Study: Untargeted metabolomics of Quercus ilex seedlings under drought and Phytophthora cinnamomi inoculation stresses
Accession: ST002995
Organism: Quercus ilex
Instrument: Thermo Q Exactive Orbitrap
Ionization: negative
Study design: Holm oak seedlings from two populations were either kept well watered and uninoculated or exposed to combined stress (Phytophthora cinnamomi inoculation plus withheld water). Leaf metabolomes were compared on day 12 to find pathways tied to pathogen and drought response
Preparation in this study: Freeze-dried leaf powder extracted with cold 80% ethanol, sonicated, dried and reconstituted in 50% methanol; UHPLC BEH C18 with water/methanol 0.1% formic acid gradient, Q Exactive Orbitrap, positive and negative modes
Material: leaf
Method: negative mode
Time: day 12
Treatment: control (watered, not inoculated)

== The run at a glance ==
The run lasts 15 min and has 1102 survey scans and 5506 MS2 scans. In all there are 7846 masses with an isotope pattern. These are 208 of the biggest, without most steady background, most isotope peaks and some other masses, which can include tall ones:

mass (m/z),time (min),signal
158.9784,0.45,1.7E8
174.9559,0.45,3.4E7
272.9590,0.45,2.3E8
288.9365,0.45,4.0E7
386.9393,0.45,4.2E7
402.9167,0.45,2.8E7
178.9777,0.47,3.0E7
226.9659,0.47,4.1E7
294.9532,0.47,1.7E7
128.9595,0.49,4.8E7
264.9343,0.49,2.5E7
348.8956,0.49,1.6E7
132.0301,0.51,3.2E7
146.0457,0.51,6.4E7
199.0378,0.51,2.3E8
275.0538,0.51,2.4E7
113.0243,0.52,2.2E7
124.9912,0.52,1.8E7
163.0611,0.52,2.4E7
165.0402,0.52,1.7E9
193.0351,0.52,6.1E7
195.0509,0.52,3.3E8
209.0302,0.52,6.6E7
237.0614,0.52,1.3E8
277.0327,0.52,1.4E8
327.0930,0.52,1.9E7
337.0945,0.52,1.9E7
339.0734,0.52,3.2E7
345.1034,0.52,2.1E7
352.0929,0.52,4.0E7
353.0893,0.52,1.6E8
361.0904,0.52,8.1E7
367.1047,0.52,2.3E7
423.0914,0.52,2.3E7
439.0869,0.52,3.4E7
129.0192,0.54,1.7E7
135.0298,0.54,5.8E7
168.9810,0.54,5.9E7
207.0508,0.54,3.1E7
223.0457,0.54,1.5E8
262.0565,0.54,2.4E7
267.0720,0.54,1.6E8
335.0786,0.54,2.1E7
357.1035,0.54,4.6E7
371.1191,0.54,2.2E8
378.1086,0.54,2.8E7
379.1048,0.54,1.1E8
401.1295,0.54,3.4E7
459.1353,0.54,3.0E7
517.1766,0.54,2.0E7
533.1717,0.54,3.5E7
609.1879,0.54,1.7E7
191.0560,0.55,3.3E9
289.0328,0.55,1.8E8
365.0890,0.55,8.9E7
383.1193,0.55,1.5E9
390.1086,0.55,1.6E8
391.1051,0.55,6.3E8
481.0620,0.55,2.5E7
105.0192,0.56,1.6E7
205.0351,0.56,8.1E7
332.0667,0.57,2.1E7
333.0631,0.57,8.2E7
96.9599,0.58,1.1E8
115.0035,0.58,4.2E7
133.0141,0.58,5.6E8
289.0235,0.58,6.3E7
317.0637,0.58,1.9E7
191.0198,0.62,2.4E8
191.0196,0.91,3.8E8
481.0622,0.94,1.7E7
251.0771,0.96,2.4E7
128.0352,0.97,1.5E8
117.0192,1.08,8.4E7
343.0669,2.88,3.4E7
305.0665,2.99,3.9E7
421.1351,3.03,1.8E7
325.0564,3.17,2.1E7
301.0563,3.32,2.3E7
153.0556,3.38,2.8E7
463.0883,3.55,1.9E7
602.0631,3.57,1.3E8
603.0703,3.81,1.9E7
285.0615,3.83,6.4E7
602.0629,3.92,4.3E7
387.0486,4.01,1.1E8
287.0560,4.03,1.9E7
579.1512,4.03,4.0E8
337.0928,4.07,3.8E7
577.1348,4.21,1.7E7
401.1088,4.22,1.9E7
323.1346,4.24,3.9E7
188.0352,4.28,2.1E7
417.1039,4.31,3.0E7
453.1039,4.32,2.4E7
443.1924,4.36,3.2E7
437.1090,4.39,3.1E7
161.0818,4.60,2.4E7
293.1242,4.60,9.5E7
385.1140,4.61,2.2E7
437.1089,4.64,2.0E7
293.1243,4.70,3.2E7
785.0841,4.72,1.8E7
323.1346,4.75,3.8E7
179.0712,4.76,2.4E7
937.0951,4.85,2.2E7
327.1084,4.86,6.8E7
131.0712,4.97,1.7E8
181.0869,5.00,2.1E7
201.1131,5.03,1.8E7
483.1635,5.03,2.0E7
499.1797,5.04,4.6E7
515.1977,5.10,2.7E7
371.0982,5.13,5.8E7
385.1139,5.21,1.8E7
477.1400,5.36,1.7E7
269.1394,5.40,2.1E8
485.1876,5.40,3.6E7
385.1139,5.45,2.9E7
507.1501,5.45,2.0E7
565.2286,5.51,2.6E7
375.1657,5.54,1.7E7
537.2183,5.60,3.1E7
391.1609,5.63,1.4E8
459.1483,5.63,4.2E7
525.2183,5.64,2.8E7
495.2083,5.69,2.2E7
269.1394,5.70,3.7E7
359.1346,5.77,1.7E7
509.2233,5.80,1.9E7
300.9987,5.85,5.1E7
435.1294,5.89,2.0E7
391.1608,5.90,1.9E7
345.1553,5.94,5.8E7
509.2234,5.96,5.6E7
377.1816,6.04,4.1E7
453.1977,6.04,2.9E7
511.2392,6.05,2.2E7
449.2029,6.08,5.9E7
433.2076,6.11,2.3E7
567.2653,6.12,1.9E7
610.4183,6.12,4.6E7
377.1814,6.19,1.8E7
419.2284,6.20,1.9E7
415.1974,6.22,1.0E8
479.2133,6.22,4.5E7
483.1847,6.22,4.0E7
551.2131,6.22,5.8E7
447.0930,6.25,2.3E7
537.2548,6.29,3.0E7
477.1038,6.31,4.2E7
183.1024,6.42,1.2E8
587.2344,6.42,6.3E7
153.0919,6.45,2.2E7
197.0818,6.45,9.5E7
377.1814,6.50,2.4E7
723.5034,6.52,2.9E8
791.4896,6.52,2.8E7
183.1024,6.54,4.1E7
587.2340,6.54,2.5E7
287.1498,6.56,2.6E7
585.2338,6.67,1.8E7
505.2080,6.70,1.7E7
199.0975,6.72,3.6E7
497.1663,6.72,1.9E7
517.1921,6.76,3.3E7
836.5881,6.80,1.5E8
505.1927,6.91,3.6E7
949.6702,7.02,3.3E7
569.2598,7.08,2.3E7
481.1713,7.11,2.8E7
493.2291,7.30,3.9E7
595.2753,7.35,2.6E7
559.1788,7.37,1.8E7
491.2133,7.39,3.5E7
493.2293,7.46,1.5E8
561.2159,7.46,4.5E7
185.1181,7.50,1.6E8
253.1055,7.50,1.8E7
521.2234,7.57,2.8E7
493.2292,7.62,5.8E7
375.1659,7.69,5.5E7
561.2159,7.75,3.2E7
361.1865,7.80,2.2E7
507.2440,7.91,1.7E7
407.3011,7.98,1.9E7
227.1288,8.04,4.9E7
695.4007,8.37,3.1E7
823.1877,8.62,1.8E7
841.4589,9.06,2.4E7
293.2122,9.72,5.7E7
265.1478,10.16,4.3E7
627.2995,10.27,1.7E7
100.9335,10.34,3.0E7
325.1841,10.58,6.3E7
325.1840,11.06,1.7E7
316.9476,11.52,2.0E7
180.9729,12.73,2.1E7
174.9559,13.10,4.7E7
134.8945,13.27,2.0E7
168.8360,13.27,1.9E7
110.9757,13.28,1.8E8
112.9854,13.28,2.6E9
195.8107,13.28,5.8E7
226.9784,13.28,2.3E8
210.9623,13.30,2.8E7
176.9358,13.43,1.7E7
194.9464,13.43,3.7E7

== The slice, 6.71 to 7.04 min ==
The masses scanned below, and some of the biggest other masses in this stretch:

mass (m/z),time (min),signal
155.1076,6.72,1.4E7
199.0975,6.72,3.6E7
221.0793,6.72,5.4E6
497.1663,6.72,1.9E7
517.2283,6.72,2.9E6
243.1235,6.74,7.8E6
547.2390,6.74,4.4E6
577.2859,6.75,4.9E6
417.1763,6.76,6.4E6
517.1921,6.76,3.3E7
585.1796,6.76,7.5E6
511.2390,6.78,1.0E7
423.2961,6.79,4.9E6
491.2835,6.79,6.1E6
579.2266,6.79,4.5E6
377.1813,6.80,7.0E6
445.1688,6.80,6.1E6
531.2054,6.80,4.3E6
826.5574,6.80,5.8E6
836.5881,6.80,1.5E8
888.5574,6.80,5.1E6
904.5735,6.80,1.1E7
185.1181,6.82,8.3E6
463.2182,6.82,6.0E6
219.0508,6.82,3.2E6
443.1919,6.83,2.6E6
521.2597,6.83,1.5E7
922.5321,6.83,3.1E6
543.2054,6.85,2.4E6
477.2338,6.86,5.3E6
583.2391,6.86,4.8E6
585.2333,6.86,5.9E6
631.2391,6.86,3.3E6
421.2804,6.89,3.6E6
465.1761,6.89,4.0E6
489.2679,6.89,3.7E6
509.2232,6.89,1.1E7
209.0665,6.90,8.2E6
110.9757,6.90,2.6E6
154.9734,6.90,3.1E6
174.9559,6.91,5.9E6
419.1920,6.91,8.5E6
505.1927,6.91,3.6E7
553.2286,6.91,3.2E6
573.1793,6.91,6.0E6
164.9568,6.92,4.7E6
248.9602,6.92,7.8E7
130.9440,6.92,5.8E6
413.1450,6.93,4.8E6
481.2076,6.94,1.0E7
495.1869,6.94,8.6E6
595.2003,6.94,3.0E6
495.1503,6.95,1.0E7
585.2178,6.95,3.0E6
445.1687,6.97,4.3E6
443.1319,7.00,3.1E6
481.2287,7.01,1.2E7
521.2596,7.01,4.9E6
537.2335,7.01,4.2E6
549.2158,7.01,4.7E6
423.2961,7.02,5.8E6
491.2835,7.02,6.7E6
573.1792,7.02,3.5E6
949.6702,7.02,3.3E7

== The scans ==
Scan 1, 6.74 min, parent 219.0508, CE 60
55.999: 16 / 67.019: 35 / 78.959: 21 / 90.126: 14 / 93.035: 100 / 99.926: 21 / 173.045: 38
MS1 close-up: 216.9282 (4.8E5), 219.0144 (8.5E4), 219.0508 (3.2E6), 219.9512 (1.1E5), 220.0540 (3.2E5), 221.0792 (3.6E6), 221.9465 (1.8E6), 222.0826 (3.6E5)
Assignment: Composition C8H11O7-; not identified further. (p = 0.99).
Assigned peaks: 67.019 = C4H3O-; 93.035 = C6H5O-; 173.045 = C7H9O5-

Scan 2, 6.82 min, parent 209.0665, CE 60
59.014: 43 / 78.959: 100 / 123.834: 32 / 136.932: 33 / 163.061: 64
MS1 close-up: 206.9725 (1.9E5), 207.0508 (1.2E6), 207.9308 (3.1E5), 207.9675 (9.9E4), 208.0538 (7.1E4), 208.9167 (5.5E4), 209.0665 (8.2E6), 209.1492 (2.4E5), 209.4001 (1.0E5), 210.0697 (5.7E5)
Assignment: Composition C7H13O7-; not identified further. Much of the strong signal is not assigned to this ion.

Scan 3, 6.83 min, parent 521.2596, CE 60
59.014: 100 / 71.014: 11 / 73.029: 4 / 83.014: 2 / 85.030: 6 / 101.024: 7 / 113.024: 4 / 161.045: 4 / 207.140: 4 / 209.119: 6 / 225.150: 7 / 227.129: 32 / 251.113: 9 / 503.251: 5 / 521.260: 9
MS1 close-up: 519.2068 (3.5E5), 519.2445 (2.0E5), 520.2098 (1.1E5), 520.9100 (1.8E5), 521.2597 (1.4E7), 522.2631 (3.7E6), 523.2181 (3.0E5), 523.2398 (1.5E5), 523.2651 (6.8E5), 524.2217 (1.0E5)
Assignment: Composition C24H41O12-; not identified further. (p = 1.00).
Assigned peaks: 59.014 = C2H3O2-; 71.014 = C3H3O2-; 73.029 = C3H5O2-; 85.030 = C4H5O2-; 101.024 = C4H5O3-; 209.119 = C12H17O3-; 225.150 = C13H21O3-; 227.129 = C12H19O4-; 251.113 = C10H19O7-; 503.251 = C24H39O11-; 521.260 = C24H41O12- (precursor)

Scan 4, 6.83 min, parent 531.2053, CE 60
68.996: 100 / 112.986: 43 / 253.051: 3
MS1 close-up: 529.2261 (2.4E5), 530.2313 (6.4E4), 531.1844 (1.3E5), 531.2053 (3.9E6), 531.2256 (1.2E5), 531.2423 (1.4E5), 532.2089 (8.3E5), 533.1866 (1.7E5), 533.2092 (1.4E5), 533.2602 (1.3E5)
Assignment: Composition C22H36NaO13-; not identified further. This ion alone may not settle the call. (p = 0.96).
Assigned peaks: 68.996 = CH2NaO2-; 112.986 = C2H2NaO4-

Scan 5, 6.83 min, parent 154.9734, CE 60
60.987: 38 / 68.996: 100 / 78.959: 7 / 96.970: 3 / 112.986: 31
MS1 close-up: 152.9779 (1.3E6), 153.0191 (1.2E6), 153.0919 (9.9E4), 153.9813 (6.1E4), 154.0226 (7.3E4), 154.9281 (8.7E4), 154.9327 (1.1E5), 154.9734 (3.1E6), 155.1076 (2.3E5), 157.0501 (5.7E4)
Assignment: Reads as inorganic or metal-containing ion. (p = 0.80)

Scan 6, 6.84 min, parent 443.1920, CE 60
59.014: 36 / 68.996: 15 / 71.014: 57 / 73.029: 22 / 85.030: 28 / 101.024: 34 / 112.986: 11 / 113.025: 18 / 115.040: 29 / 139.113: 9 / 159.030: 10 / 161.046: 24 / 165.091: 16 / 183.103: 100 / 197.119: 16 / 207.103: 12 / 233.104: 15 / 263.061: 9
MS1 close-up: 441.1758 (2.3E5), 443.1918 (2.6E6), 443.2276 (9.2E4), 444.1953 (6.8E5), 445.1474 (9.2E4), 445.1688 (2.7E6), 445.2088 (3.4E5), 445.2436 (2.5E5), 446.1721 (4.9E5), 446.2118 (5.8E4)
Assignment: Composition C21H31O10-; not identified further. (p = 0.98).
Assigned peaks: 59.014 = C2H3O2-; 71.014 = C3H3O2-; 73.029 = C3H5O2-; 85.030 = C4H5O2-; 101.024 = C4H5O3-; 113.025 = C5H5O3-; 115.040 = C5H7O3-; 139.113 = C9H15O-; 159.030 = C6H7O5-; 161.046 = C6H9O5-; 165.091 = C10H13O2-; 183.103 = C10H15O3-; 197.119 = C11H17O3-; 207.103 = C12H15O3-; 233.104 = C10H17O6-

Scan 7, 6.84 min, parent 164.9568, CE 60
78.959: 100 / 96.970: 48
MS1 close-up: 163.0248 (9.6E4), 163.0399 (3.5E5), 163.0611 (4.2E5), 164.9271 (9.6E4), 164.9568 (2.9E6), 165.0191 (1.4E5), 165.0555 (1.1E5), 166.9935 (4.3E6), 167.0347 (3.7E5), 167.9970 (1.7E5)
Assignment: [M+Na-2H]- of CH5O6P; best candidate, uncertain: dihydroxymethyl dihydrogen phosphate, O=P(O)(O)OC(O)O. This ion alone may not settle the call. (p = 0.61).
Assigned peaks: 78.959 = O3P-; 96.970 = H2O4P-

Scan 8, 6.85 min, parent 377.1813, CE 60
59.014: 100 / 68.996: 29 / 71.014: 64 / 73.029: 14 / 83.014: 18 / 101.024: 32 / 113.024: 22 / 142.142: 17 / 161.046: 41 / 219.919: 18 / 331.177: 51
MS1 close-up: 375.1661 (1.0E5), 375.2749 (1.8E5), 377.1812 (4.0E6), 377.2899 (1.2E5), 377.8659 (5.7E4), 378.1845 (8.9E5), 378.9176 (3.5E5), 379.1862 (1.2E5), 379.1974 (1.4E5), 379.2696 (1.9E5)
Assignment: Composition C17H29O9-; not identified further. (p = 1.00). Class: Prenol lipids.
Assigned peaks: 59.014 = C2H3O2-; 71.014 = C3H3O2-; 73.029 = C3H5O2-; 83.014 = C4H3O2-; 101.024 = C4H5O3-; 113.024 = C5H5O3-; 161.046 = C6H9O5-

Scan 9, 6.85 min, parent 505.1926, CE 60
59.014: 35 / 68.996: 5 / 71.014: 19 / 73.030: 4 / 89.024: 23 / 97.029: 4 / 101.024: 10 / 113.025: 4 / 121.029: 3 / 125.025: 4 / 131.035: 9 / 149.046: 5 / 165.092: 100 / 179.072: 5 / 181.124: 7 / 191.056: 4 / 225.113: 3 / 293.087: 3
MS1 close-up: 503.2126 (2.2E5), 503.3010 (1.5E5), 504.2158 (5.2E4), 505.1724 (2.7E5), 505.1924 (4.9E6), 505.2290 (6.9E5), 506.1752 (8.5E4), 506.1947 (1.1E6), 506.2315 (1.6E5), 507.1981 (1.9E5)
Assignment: C22H33O13-; most likely C21H32O11 as [M+HCOO]-. No structure assigned. (p = 0.97).
Assigned peaks: 59.014 = C2H3O2-; 71.014 = C3H3O2-; 73.030 = C3H5O2-; 89.024 = C3H5O3-; 97.029 = C5H5O2-; 101.024 = C4H5O3-; 113.025 = C5H5O3-; 125.025 = C6H5O3-; 131.035 = C5H7O4-; 149.046 = C5H9O5-; 165.092 = C10H13O2-; 179.072 = C10H11O3-; 181.124 = C11H17O2-
Ranked candidates for C21H32O11 [M+HCOO]-: C=C(C)C1CC=C(C(=O)OC2OC(COC3OCC(O)C(O)C3O)C(O)C(O)C2O)CC1, p=0.20; CC1(C)C2CC=C(C(=O)OC3OC(COC4OCC(O)C(O)C4O)C(O)C(O)C3O)C1C2, p=0.06; CC(CCc1ccc(O)cc1)OC1OC(COC2OCC(O)C(O)C2O)C(O)C(O)C1O, p=0.05; none of these, p=0.69

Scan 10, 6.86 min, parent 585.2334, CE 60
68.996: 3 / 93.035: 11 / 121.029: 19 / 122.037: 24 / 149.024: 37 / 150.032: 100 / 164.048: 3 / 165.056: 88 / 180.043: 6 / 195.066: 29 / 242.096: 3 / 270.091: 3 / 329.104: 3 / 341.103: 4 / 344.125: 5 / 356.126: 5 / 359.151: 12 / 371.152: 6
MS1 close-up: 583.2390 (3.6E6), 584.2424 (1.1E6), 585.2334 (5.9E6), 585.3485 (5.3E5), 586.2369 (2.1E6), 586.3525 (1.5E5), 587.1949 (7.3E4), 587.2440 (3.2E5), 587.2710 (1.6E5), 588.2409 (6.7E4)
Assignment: Tentatively COc1cc(C(O)C(CO)Oc2c(OC)cc(C3Oc4c(OC)cc(CCCO)cc4C3CO)cc2OC)ccc1O or a related isomer (C31H38O11, [M-H]-). (p = 0.51).
Assigned peaks: 93.035 = C6H5O-; 121.029 = C7H5O2-; 122.037 = C7H6O2-•; 149.024 = C8H5O3-; 150.032 = C8H6O3-•; 165.056 = C9H9O3-; 195.066 = C10H11O4-; 359.151 = C20H23O6-
Ranked candidates for C31H38O11 [M-H]-: COc1cc(C(O)C(CO)Oc2c(OC)cc(C3Oc4c(OC)cc(CCCO)cc4C3CO)cc2OC)ccc1O, p=0.28; none of these, p=0.72

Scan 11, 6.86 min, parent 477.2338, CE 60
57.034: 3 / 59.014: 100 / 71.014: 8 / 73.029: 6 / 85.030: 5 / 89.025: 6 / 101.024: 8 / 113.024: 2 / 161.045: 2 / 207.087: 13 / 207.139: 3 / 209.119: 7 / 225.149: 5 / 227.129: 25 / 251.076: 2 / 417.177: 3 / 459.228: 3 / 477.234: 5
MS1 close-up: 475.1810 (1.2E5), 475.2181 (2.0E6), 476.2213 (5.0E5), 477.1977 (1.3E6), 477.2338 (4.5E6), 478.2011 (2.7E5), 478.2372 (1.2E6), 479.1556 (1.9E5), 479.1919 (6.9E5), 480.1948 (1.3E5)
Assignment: Composition C22H37O11-; not identified further. (p = 0.98).
Assigned peaks: 59.014 = C2H3O2-; 71.014 = C3H3O2-; 73.029 = C3H5O2-; 85.030 = C4H5O2-; 89.025 = C3H5O3-; 101.024 = C4H5O3-; 207.087 = C8H15O6-; 209.119 = C12H17O3-; 225.149 = C13H21O3-; 227.129 = C12H19O4-; 477.234 = C22H37O11- (precursor)

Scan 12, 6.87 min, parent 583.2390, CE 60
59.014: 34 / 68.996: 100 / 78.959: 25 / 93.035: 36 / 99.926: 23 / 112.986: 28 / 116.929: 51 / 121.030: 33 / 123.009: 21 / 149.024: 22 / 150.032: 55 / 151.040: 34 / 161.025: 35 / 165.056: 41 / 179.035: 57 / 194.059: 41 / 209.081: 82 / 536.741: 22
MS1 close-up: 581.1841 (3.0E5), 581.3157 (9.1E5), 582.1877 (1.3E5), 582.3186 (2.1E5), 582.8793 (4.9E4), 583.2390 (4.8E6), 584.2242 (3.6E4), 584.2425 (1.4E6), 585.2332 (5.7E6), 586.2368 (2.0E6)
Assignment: Small ions: 93.035 C6H5O-, 59.014 C2H3O2-. Often a marker: 93.035 (phenolate); isomers are possible.

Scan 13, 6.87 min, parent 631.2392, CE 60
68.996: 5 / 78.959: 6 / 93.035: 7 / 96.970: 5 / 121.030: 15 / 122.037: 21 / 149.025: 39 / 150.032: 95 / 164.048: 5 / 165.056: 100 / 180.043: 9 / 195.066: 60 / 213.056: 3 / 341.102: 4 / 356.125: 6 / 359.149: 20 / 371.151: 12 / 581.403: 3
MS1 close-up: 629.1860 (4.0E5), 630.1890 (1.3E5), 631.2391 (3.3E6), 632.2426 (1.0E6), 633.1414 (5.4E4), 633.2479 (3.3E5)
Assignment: Appears at about the same time as scan 10, and together they fit one molecule, C31H38O11, as [M-H]- there and [M+HCOO]- here. The ion is then C32H39O13-.
Assigned peaks: 93.035 = C6H5O-; 121.030 = C7H5O2-; 122.037 = C7H6O2-•; 149.025 = C8H5O3-; 150.032 = C8H6O3-•; 165.056 = C9H9O3-; 195.066 = C10H11O4-; 341.102 = C19H17O6-; 359.149 = C20H23O6-; 371.151 = C21H23O6-

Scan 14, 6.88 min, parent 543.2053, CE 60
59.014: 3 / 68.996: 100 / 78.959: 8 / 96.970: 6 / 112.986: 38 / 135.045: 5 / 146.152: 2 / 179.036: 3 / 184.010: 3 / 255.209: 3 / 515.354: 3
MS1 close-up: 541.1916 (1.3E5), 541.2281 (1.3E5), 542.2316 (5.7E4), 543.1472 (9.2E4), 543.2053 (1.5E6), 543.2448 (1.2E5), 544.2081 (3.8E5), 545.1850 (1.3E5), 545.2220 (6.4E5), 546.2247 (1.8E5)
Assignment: C23H36NaO13-; most likely C23H38O13 as [M+Na-2H]-. No structure assigned. This ion alone may not settle the call. (p = 0.76).
Assigned peaks: 68.996 = CH2NaO2-; 112.986 = C2H2NaO4-; 135.045 = C8H7O2-

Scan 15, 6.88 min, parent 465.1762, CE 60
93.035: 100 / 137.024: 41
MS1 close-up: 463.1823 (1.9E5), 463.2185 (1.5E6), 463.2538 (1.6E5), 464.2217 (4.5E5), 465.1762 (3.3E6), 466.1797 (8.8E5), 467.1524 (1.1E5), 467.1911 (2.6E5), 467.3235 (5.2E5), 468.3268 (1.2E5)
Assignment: C23H29O10-; most likely C23H30O10 as [M-H]-. No structure assigned. (p = 0.73).
Assigned peaks: 93.035 = C6H5O-; 137.024 = C7H5O3-

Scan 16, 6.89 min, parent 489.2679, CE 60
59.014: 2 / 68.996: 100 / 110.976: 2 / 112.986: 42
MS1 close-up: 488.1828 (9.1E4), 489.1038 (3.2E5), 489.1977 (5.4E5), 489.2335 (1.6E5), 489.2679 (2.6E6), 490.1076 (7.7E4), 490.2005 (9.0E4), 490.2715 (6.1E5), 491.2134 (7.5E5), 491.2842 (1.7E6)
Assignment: Ion formula probably C22H42NaO10-. This ion alone may not settle the call. (p = 0.59).
Assigned peaks: 68.996 = CH2NaO2-; 112.986 = C2H2NaO4-

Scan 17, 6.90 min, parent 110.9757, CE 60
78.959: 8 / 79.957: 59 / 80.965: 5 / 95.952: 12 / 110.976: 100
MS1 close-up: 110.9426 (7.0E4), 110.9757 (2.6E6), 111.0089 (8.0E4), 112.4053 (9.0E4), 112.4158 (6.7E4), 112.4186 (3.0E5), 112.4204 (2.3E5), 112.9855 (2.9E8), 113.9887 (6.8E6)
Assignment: Likely Methyl bisulfate, COS(=O)(=O)O (CH4O4S, [M-H]-). (p = 0.81). Class: Organic sulfuric acids and derivatives.
Assigned peaks: 80.965 = HO3S-; 110.976 = CH3O4S- (precursor)
Ranked candidates for CH4O4S [M-H]-: Methyl bisulfate, COS(=O)(=O)O, p=0.81; none of these, p=0.19

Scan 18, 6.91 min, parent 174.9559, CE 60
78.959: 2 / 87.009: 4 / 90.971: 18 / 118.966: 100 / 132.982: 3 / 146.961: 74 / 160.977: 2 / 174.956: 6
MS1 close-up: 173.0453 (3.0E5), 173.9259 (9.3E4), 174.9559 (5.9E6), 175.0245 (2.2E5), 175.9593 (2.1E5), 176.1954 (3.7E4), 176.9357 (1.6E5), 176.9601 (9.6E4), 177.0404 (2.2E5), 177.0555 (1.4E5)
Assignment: Likely calcium adduct ion: CaC3H3O6-. (p = 0.89)

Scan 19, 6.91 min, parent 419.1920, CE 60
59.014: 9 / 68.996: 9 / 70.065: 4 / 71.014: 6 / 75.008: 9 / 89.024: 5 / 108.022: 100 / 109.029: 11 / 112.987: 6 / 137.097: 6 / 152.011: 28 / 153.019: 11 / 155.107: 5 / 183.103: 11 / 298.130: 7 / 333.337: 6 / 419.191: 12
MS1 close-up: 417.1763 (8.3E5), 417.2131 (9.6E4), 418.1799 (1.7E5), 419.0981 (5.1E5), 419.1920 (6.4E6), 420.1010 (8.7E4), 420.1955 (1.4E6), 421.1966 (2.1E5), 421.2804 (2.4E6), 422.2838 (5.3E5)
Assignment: Level 4: C19H31O10-.
Assigned peaks: 59.014 = C2H3O2-; 71.014 = C3H3O2-; 75.008 = C2H3O3-; 89.024 = C3H5O3-; 108.022 = C6H4O2-•; 109.029 = C6H5O2-; 137.097 = C9H13O-; 152.011 = C7H4O4-•; 153.019 = C7H5O4-; 155.107 = C9H15O2-; 183.103 = C10H15O3-; 419.191 = C19H31O10- (precursor)

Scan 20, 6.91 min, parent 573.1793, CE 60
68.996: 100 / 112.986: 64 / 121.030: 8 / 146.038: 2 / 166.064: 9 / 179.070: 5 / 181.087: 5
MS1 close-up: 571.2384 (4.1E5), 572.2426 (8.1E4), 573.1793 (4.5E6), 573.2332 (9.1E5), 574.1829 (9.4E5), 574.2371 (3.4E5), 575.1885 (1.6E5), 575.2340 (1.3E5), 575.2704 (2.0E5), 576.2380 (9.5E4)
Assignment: Appears at about the same time as scan 9, and the two masses fit one molecule, C21H32O11, as [M+HCOO]- there and [M+HCOO+HCOONa]- here. The ion is then C23H34NaO15-.
Assigned peaks: 68.996 = CH2NaO2-; 112.986 = C2H2NaO4-; 121.030 = C7H5O2-; 181.087 = C10H13O3-

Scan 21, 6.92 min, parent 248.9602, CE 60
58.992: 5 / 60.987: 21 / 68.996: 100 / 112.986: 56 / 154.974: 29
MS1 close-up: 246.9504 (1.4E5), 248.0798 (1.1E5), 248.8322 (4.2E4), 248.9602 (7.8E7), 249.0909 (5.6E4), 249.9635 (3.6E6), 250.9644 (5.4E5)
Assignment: Reads as inorganic or metal-containing ion. (p = 0.80)

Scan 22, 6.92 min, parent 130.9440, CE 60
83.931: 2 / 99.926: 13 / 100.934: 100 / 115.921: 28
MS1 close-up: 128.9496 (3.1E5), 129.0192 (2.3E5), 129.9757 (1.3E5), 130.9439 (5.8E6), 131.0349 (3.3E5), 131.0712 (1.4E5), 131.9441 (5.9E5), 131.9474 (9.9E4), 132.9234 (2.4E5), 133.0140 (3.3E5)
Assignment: Reads as inorganic or metal-containing ion. (p = 0.80)

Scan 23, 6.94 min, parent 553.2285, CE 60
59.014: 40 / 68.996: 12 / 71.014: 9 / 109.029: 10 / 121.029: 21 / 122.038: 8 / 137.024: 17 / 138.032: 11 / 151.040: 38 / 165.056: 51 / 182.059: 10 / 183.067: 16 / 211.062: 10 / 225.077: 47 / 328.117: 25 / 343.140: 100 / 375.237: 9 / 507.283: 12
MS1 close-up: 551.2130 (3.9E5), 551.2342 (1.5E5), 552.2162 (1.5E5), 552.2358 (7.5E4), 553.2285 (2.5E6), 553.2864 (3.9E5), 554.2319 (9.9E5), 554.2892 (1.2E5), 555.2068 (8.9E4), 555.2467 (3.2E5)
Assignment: Composition C27H37O12-; not identified further. (p = 0.93).
Assigned peaks: 59.014 = C2H3O2-; 71.014 = C3H3O2-; 109.029 = C6H5O2-; 121.029 = C7H5O2-; 137.024 = C7H5O3-; 138.032 = C7H6O3-•; 151.040 = C8H7O3-; 165.056 = C9H9O3-; 182.059 = C9H10O4-•; 183.067 = C9H11O4-; 211.062 = C10H11O5-; 225.077 = C11H13O5-; 328.117 = C15H20O8-•; 343.140 = C16H23O8-

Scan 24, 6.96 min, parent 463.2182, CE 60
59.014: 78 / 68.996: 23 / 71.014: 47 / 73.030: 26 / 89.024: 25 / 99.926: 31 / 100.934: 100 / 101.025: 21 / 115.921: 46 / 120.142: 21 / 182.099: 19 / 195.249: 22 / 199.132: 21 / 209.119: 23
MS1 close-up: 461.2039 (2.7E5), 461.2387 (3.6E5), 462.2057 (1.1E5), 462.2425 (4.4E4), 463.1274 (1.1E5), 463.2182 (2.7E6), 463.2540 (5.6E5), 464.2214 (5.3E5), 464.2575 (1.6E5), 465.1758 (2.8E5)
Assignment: Composition C21H35O11-; not identified further. Much of the strong signal is not assigned to this ion.

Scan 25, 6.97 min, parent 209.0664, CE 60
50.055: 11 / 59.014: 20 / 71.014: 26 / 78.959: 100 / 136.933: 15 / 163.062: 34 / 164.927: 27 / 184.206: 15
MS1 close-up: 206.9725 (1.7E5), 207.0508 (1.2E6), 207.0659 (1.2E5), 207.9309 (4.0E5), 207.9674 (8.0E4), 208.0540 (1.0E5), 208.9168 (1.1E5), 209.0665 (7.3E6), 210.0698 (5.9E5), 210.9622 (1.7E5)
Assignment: Composition C7H13O7-; not identified further. Much of the strong signal is not assigned to this ion.

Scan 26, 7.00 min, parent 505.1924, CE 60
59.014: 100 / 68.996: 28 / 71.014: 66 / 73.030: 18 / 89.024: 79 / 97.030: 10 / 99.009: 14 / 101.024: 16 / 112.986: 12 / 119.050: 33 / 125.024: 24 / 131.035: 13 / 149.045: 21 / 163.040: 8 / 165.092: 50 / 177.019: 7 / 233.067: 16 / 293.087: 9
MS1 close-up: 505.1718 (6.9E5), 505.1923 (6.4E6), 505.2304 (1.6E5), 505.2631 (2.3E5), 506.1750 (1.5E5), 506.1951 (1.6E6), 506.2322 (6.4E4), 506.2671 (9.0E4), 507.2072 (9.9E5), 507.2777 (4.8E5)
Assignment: C22H33O13-; most likely C21H32O11 as [M+HCOO]-. No structure assigned. (p = 0.97).
Assigned peaks: 59.014 = C2H3O2-; 71.014 = C3H3O2-; 73.030 = C3H5O2-; 89.024 = C3H5O3-; 97.030 = C5H5O2-; 99.009 = C4H3O3-; 101.024 = C4H5O3-; 119.050 = C8H7O-; 125.024 = C6H5O3-; 131.035 = C5H7O4-; 149.045 = C5H9O5-; 163.040 = C9H7O3-; 165.092 = C10H13O2-; 177.019 = C9H5O4-; 233.067 = C9H13O7-
Ranked candidates for C21H32O11 [M+HCOO]-: C=C(C)C1CC=C(C(=O)OC2OC(COC3OCC(O)C(O)C3O)C(O)C(O)C2O)CC1, p=0.20; CC1(C)C2CC=C(C(=O)OC3OC(COC4OCC(O)C(O)C4O)C(O)C(O)C3O)C1C2, p=0.06; CC(CCc1ccc(O)cc1)OC1OC(COC2OCC(O)C(O)C2O)C(O)C(O)C1O, p=0.05; none of these, p=0.69

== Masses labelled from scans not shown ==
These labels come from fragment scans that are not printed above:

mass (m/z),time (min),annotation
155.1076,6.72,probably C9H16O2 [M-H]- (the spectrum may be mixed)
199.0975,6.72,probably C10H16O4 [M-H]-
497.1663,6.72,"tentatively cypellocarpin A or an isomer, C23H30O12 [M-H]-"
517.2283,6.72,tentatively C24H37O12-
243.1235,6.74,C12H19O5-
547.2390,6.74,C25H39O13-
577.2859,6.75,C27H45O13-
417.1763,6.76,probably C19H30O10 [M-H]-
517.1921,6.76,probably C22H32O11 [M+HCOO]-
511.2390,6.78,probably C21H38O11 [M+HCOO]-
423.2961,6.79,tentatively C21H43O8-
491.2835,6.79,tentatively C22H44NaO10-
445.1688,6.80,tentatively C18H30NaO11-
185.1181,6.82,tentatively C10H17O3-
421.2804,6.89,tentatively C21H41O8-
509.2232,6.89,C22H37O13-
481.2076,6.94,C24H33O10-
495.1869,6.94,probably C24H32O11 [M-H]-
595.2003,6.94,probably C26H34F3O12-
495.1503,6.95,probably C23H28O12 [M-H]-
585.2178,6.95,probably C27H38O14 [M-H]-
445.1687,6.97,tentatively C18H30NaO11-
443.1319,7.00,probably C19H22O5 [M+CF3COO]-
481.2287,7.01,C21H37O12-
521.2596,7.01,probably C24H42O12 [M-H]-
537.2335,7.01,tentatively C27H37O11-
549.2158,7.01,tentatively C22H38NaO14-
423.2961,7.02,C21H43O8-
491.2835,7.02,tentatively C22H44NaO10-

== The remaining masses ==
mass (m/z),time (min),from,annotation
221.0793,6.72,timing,probably [M+Na-2H]- of the molecule that gives 199.0975 (C10H16O4)
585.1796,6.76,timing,probably [M+HCOO+HCOONa]- of the molecule that gives 517.1921 (C22H32O11)
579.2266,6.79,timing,probably [M+HCOO+HCOONa]- of the molecule that gives 511.2390 (C21H38O11)
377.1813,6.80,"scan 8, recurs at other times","C17H29O9- (perhaps background, or a peak's tail)"
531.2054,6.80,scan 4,probably C22H36NaO13-
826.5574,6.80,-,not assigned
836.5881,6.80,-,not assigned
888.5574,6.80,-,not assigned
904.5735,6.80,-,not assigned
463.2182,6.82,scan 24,probably C21H35O11- (the spectrum may be mixed)
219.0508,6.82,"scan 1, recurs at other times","C8H11O7- (perhaps background, or a peak's tail)"
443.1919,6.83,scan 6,C21H31O10-
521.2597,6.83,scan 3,C24H41O12-
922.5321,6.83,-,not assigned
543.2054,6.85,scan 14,probably C23H38O13 [M+Na-2H]-
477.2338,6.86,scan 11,C22H37O11-
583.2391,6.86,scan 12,not assigned
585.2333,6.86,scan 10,"tentatively COc1cc(C(O)C(CO)Oc2c(OC)cc(C3Oc4c(OC)cc(CCCO)cc4C3CO)cc2OC)ccc1O or an isomer, C31H38O11 [M-H]-"
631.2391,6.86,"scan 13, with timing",probably [M+HCOO]- of the molecule that gives 585.2333 (C31H38O11)
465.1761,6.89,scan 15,probably C23H30O10 [M-H]-
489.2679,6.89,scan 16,tentatively C22H42NaO10-
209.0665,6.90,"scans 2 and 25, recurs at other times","probably C7H13O7- (the spectrum may be mixed) (perhaps background, or a peak's tail)"
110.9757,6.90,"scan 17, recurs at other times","likely Methyl bisulfate, CH4O4S [M-H]- (perhaps background, or a peak's tail)"
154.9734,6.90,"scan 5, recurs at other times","probably an inorganic or metal-containing ion (perhaps background, or a peak's tail)"
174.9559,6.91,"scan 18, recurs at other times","probably a calcium adduct ion (perhaps background, or a peak's tail)"
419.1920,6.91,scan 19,C19H31O10-
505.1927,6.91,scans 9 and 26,probably C21H32O11 [M+HCOO]-
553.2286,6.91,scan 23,C27H37O12-
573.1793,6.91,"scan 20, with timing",probably [M+HCOO+HCOONa]- of the molecule that gives 505.1927 (C21H32O11)
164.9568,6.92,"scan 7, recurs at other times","tentatively dihydroxymethyl dihydrogen phosphate, CH5O6P [M+Na-2H]- (perhaps background, or a peak's tail)"
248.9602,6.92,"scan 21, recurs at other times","probably an inorganic or metal-containing ion (perhaps background, or a peak's tail)"
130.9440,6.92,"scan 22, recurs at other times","probably an inorganic or metal-containing ion (perhaps background, or a peak's tail)"
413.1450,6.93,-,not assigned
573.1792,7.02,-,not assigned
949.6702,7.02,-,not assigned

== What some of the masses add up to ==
- At 6.72 min, 2 masses probably come from one molecule, C10H16O4: 199.0975 [M-H]- and 221.0793 [M+Na-2H]-.
- At 6.76 min, 2 masses probably come from one molecule, C22H32O11: 517.1921 [M+HCOO]- and 585.1796 [M+HCOO+HCOONa]-.
- At 6.78 min, 2 masses probably come from one molecule, C21H38O11: 511.2390 [M+HCOO]- and 579.2266 [M+HCOO+HCOONa]-.
- At 6.86 min, 2 masses probably come from one molecule, tentatively COc1cc(C(O)C(CO)Oc2c(OC)cc(C3Oc4c(OC)cc(CCCO)cc4C3CO)cc2OC)ccc1O or an isomer (C31H38O11): 585.2333 [M-H]- and 631.2391 [M+HCOO]-.
- At 6.91 min, 2 masses probably come from one molecule, C21H32O11: 505.1927 [M+HCOO]- and 573.1793 [M+HCOO+HCOONa]-.